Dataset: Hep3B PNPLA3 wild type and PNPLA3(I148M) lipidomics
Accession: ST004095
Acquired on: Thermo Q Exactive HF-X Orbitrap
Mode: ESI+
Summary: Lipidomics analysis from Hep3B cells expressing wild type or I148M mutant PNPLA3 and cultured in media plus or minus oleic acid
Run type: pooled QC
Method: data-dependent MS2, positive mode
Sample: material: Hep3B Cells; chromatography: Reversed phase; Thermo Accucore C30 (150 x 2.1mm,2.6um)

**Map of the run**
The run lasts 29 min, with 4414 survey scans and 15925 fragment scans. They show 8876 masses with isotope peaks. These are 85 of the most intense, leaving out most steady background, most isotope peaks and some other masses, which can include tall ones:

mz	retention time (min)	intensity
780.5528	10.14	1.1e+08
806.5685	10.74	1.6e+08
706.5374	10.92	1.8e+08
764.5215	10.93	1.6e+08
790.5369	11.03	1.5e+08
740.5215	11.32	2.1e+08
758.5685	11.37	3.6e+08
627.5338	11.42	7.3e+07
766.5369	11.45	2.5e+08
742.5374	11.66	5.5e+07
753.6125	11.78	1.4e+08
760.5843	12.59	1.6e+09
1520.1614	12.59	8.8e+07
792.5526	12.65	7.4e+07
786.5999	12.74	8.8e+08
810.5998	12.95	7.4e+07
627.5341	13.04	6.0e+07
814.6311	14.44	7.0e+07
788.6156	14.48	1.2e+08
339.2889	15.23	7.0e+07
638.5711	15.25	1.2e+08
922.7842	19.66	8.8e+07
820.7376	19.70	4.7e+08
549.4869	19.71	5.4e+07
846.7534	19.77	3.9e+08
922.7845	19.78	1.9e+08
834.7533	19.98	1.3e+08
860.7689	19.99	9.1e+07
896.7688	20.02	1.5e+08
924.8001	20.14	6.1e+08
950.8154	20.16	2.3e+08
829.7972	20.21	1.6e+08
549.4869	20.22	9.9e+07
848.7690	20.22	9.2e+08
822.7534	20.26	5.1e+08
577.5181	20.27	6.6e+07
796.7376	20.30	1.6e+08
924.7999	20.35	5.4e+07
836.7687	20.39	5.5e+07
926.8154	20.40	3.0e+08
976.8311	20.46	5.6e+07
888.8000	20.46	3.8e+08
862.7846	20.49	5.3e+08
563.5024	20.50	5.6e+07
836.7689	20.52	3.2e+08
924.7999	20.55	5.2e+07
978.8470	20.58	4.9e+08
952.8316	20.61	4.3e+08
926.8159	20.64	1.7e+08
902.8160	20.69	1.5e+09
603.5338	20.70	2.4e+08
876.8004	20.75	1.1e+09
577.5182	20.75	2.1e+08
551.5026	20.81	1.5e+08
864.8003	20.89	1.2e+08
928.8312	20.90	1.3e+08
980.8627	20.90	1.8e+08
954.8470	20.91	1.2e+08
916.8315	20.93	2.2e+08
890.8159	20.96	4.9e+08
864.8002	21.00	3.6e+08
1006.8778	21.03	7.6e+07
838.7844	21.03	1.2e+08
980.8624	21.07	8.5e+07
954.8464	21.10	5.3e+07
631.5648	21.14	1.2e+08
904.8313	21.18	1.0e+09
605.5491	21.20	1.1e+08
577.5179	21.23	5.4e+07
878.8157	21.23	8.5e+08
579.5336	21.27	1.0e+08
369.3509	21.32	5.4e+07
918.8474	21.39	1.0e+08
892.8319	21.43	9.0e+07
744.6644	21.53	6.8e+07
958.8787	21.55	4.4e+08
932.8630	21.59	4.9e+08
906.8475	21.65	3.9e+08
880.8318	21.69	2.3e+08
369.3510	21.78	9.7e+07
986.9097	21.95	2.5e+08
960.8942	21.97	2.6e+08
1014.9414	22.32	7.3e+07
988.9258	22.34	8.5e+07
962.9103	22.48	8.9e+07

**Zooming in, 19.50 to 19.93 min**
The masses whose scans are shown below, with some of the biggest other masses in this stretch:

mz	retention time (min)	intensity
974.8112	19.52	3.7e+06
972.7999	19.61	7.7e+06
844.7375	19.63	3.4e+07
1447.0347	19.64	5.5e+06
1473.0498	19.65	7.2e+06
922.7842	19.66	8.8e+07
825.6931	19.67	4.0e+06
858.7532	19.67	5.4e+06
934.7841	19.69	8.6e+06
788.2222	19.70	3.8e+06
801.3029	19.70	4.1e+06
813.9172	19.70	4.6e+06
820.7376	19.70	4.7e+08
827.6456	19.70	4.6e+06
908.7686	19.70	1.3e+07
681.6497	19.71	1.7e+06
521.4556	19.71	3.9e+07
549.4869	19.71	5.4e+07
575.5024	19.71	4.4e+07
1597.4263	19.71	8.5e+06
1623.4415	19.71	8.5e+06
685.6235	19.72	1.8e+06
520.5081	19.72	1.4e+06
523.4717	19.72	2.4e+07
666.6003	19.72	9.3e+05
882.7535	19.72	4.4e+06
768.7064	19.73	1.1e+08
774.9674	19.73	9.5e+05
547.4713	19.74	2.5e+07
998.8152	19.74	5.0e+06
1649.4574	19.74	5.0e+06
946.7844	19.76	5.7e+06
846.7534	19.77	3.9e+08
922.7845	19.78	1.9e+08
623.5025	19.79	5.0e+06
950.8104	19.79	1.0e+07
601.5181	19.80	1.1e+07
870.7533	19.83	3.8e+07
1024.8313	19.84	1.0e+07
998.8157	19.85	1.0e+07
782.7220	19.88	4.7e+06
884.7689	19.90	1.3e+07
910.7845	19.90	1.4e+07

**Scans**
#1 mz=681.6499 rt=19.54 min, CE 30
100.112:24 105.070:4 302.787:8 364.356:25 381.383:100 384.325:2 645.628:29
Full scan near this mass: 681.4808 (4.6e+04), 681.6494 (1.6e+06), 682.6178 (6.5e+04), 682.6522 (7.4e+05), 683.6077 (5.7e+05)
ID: The ion is C42H85N2O4+.

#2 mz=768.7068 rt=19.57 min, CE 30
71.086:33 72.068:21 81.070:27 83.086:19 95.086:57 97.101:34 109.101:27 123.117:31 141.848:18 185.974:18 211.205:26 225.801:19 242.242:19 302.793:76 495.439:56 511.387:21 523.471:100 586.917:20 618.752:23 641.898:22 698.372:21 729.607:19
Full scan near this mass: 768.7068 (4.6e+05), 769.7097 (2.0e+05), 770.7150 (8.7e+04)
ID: Level 3: TG 44:0 | C47H90O6 | [M+NH4]+. Sum composition; the individual chains are not resolved.
Assigned peaks: 71.086 C5H11+; 81.070 C6H9+; 83.086 C6H11+; 95.086 C7H11+; 97.101 C7H13+; 109.101 C8H13+; 123.117 C9H15+

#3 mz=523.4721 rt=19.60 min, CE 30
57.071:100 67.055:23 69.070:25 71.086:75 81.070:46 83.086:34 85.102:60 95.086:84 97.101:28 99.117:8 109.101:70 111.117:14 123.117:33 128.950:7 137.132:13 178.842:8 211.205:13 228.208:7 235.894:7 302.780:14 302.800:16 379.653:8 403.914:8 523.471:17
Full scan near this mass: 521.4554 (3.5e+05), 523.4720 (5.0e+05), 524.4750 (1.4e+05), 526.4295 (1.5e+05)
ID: Ion C33H63O4+, likely [M+H-H2O]+ of C33H64O5; structure open. (p = 0.94). Likely class: Glycerolipids.
Assigned peaks: 57.071 C4H9+; 67.055 C5H7+; 69.070 C5H9+; 71.086 C5H11+; 81.070 C6H9+; 83.086 C6H11+; 85.102 C6H13+; 95.086 C7H11+; 97.101 C7H13+; 99.117 C7H15+; 109.101 C8H13+; 111.117 C8H15+; 123.117 C9H15+; 137.132 C10H17+; 523.471 precursor

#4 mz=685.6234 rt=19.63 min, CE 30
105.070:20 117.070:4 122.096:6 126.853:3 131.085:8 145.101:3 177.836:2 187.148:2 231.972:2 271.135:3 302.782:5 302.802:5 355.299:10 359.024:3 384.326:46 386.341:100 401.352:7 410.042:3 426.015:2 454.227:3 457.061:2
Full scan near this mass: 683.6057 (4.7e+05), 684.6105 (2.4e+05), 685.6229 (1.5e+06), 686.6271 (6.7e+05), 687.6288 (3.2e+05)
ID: Best ion formula, uncertain: C44H81N2O3+.

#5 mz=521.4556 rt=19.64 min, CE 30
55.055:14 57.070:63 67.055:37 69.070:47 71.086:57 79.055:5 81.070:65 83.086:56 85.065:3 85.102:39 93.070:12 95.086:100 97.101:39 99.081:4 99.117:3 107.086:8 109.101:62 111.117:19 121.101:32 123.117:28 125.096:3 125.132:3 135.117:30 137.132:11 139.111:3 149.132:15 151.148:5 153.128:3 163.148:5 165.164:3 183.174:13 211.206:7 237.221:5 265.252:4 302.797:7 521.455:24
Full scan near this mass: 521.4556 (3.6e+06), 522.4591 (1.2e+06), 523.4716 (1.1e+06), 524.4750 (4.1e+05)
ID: The ion is C33H61O4+. (p = 0.99). Likely class: Glycerolipids.
Assigned peaks: 55.055 C4H7+; 57.070 C4H9+; 67.055 C5H7+; 69.070 C5H9+; 71.086 C5H11+; 79.055 C6H7+; 81.070 C6H9+; 83.086 C6H11+; 85.102 C6H13+; 93.070 C7H9+; 95.086 C7H11+; 97.101 C7H13+; 99.081 C6H11O+; 107.086 C8H11+; 109.101 C8H13+; 111.117 C8H15+; 121.101 C9H13+; 123.117 C9H15+; 135.117 C10H15+; 137.132 C10H17+; 149.132 C11H17+; 151.148 C11H19+; 163.148 C12H19+; 183.174 C12H23O+; 211.206 C14H27O+; 237.221 C16H29O+; 521.455 precursor

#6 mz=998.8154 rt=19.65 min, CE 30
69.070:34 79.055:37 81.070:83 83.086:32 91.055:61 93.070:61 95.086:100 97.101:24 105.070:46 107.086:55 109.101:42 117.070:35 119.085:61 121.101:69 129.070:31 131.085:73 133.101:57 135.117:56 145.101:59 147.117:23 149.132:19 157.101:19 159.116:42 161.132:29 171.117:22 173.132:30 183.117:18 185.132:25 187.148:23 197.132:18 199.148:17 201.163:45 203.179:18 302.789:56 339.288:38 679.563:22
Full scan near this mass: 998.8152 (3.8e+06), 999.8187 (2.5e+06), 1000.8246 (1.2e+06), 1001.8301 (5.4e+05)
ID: Best ion formula, uncertain: C65H108NO6+.
Assigned peaks: 69.070 C5H9+; 79.055 C6H7+; 81.070 C6H9+; 83.086 C6H11+; 91.055 C7H7+; 93.070 C7H9+; 95.086 C7H11+; 97.101 C7H13+; 105.070 C8H9+; 107.086 C8H11+; 109.101 C8H13+; 117.070 C9H9+; 119.085 C9H11+; 121.101 C9H13+; 129.070 C10H9+; 131.085 C10H11+; 133.101 C10H13+; 135.117 C10H15+; 145.101 C11H13+; 147.117 C11H15+; 149.132 C11H17+; 157.101 C12H13+; 159.116 C12H15+; 161.132 C12H17+; 171.117 C13H15+; 173.132 C13H17+; 183.117 C14H15+; 185.132 C14H17+; 187.148 C14H19+; 197.132 C15H17+; 199.148 C15H19+; 201.163 C15H21+; 203.179 C15H23+

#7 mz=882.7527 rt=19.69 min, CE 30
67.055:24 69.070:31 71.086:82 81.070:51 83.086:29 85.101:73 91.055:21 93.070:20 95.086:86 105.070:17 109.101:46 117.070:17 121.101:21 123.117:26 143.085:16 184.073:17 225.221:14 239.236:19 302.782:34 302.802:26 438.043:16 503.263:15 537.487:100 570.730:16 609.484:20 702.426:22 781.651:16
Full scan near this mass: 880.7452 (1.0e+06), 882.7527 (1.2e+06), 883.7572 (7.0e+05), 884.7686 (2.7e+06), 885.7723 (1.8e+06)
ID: Best ion formula, uncertain: C56H100NO6+. (p = 0.74). Likely class: Glycerolipids.
Assigned peaks: 67.055 C5H7+; 69.070 C5H9+; 71.086 C5H11+; 81.070 C6H9+; 83.086 C6H11+; 85.101 C6H13+; 91.055 C7H7+; 93.070 C7H9+; 95.086 C7H11+; 105.070 C8H9+; 109.101 C8H13+; 117.070 C9H9+; 121.101 C9H13+; 123.117 C9H15+; 143.085 C11H11+

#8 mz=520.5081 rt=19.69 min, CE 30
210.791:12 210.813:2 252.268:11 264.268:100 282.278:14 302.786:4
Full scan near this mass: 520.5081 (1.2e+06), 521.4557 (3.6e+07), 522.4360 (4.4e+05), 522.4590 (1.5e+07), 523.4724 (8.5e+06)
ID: Lipid: Cer 18:1;O2/16:0 (C34H67NO3, [M+H-H2O]+).
Assigned peaks: 252.268 C17H34N+

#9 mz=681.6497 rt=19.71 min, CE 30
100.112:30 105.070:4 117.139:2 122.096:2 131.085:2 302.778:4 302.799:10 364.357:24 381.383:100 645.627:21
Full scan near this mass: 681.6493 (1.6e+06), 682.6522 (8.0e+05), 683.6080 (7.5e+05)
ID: The ion is C42H85N2O4+.

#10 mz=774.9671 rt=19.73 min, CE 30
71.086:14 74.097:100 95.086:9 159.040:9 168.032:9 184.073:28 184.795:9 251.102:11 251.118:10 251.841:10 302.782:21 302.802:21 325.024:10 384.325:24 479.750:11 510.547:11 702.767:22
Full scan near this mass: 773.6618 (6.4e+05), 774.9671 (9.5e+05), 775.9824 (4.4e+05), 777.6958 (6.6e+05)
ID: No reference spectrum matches. Formula: undetermined.

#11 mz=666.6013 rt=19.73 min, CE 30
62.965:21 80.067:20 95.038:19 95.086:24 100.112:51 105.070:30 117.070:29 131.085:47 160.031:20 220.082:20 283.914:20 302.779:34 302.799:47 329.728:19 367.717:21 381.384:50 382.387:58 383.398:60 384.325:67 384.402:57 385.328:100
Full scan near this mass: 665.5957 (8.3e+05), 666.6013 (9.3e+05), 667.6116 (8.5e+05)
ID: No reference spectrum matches. Formula: undetermined.

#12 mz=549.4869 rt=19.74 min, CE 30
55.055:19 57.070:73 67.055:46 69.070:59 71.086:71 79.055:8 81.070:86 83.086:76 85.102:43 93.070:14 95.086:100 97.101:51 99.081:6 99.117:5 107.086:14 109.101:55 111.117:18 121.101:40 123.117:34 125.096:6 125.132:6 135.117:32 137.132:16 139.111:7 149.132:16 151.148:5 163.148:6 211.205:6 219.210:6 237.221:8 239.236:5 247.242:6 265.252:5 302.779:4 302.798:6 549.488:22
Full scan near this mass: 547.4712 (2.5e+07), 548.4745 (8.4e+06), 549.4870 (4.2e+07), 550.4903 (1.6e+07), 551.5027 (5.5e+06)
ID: The ion is C35H65O4+. (p = 1.00). Likely class: Glycerolipids.
Assigned peaks: 55.055 C4H7+; 57.070 C4H9+; 67.055 C5H7+; 69.070 C5H9+; 71.086 C5H11+; 79.055 C6H7+; 81.070 C6H9+; 83.086 C6H11+; 85.102 C6H13+; 93.070 C7H9+; 95.086 C7H11+; 97.101 C7H13+; 99.081 C6H11O+; 99.117 C7H15+; 107.086 C8H11+; 109.101 C8H13+; 111.117 C8H15+; 121.101 C9H13+; 123.117 C9H15+; 125.096 C8H13O+; 125.132 C9H17+; 135.117 C10H15+; 137.132 C10H17+; 139.111 C9H15O+; 149.132 C11H17+; 151.148 C11H19+; 163.148 C12H19+; 211.205 C14H27O+; 247.242 C18H31+; 265.252 C18H33O+; 549.488 precursor

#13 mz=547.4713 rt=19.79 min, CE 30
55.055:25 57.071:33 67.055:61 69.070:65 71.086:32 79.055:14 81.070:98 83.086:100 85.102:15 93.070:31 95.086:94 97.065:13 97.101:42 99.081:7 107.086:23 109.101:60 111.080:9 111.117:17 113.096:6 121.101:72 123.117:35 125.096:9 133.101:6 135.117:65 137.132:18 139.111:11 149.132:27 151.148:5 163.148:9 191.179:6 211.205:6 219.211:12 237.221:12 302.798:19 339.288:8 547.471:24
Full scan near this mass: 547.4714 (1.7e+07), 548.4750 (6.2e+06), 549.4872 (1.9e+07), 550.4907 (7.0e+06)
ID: The ion is C35H63O4+. (p = 0.99). Likely class: Glycerolipids.
Assigned peaks: 55.055 C4H7+; 57.071 C4H9+; 67.055 C5H7+; 69.070 C5H9+; 71.086 C5H11+; 79.055 C6H7+; 81.070 C6H9+; 83.086 C6H11+; 85.102 C6H13+; 93.070 C7H9+; 95.086 C7H11+; 97.065 C6H9O+; 97.101 C7H13+; 99.081 C6H11O+; 107.086 C8H11+; 109.101 C8H13+; 111.080 C7H11O+; 111.117 C8H15+; 113.096 C7H13O+; 121.101 C9H13+; 123.117 C9H15+; 125.096 C8H13O+; 133.101 C10H13+; 135.117 C10H15+; 137.132 C10H17+; 139.111 C9H15O+; 149.132 C11H17+; 151.148 C11H19+; 163.148 C12H19+; 191.179 C14H23+; 219.211 C16H27+; 237.221 C16H29O+; 547.471 precursor

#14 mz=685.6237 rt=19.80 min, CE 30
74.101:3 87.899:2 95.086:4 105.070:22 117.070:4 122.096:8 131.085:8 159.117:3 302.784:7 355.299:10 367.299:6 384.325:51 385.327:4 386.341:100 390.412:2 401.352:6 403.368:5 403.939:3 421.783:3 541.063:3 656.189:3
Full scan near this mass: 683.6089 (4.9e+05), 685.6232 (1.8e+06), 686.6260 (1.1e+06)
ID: Best ion formula, uncertain: C44H81N2O3+.

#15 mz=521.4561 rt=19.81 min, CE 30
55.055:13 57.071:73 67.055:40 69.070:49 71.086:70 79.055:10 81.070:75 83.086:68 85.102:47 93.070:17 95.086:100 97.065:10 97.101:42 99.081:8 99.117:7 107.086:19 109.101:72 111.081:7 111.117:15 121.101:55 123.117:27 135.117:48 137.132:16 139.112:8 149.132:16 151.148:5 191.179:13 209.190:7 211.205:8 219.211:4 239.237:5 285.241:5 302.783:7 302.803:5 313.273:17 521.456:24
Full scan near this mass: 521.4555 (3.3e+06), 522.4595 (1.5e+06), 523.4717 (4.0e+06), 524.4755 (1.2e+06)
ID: The ion is C33H61O4+. (p = 0.99). Likely class: Glycerolipids.
Assigned peaks: 55.055 C4H7+; 57.071 C4H9+; 67.055 C5H7+; 69.070 C5H9+; 71.086 C5H11+; 79.055 C6H7+; 81.070 C6H9+; 83.086 C6H11+; 85.102 C6H13+; 93.070 C7H9+; 95.086 C7H11+; 97.065 C6H9O+; 97.101 C7H13+; 99.081 C6H11O+; 99.117 C7H15+; 107.086 C8H11+; 109.101 C8H13+; 111.081 C7H11O+; 111.117 C8H15+; 121.101 C9H13+; 123.117 C9H15+; 135.117 C10H15+; 137.132 C10H17+; 139.112 C9H15O+; 149.132 C11H17+; 151.148 C11H19+; 191.179 C14H23+; 209.190 C14H25O+; 211.205 C14H27O+; 219.211 C16H27+; 239.237 C16H31O+; 521.456 precursor

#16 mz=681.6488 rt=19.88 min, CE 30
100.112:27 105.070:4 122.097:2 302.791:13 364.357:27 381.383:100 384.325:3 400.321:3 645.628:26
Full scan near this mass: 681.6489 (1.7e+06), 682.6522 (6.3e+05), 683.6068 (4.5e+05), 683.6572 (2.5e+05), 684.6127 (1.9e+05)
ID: The ion is C42H85N2O4+.

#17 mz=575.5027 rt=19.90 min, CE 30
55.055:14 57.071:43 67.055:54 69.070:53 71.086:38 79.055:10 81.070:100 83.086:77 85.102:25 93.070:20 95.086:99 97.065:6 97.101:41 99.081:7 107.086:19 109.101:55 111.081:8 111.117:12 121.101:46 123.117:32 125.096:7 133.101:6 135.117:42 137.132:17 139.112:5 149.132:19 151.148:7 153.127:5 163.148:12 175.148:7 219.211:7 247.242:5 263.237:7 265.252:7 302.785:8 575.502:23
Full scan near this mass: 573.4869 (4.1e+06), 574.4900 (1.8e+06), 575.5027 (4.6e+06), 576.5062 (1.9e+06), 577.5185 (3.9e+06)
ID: The ion is C37H67O4+. (p = 0.99).
Assigned peaks: 55.055 C4H7+; 57.071 C4H9+; 67.055 C5H7+; 69.070 C5H9+; 71.086 C5H11+; 79.055 C6H7+; 81.070 C6H9+; 83.086 C6H11+; 85.102 C6H13+; 93.070 C7H9+; 95.086 C7H11+; 97.065 C6H9O+; 97.101 C7H13+; 99.081 C6H11O+; 107.086 C8H11+; 109.101 C8H13+; 111.081 C7H11O+; 111.117 C8H15+; 121.101 C9H13+; 123.117 C9H15+; 125.096 C8H13O+; 133.101 C10H13+; 135.117 C10H15+; 137.132 C10H17+; 139.112 C9H15O+; 149.132 C11H17+; 151.148 C11H19+; 153.127 C10H17O+; 163.148 C12H19+; 175.148 C13H19+; 219.211 C16H27+; 265.252 C18H33O+; 575.502 precursor

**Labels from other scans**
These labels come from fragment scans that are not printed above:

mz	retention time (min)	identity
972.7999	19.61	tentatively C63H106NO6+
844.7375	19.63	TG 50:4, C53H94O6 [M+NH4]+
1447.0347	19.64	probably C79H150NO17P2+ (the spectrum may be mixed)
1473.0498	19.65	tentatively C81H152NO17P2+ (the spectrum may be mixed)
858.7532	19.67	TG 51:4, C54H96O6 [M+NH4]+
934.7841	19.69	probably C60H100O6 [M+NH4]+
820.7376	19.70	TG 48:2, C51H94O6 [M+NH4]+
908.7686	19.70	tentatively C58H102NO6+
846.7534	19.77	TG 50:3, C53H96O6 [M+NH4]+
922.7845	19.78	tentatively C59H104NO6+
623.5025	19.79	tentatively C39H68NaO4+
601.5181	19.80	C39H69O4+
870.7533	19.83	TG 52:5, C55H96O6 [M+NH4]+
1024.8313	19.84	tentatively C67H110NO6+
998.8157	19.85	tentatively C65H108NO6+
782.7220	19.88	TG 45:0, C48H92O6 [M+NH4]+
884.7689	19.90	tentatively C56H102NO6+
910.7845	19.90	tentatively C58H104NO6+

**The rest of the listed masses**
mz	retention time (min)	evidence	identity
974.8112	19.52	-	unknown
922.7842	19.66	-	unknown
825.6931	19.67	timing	probably [M+Na]+ of the molecule that gives 820.7376 (TG 48:2)
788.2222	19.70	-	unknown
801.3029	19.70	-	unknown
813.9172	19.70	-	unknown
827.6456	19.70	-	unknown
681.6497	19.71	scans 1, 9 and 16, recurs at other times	probably C42H85N2O4+ (perhaps background, or a peak's tail)
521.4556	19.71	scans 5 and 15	C33H61O4+
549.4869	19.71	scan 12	C35H65O4+
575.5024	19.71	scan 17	C37H67O4+
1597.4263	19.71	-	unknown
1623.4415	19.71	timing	probably [2M+NH4]+ of the molecule that gives 820.7376 (TG 48:2)
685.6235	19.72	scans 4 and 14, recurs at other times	tentatively C44H81N2O3+ (perhaps background, or a peak's tail)
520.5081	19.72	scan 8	Cer 18:1;O2/16:0, C34H67NO3 [M+H-H2O]+
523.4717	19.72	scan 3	probably C33H64O5 [M+H-H2O]+
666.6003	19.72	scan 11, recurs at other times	unknown (perhaps background, or a peak's tail)
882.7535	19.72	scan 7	tentatively C56H100NO6+
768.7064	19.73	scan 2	TG 44:0, C47H90O6 [M+NH4]+
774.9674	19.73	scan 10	unknown
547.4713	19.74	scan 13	C35H63O4+
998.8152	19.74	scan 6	tentatively C65H108NO6+
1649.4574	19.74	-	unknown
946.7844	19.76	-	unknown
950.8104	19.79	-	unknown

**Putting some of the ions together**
- At 19.70 min, 3 masses probably come from one molecule, TG 48:2 (C51H94O6): 820.7376 [M+NH4]+, 825.6931 [M+Na]+ and 1623.4415 [2M+NH4]+.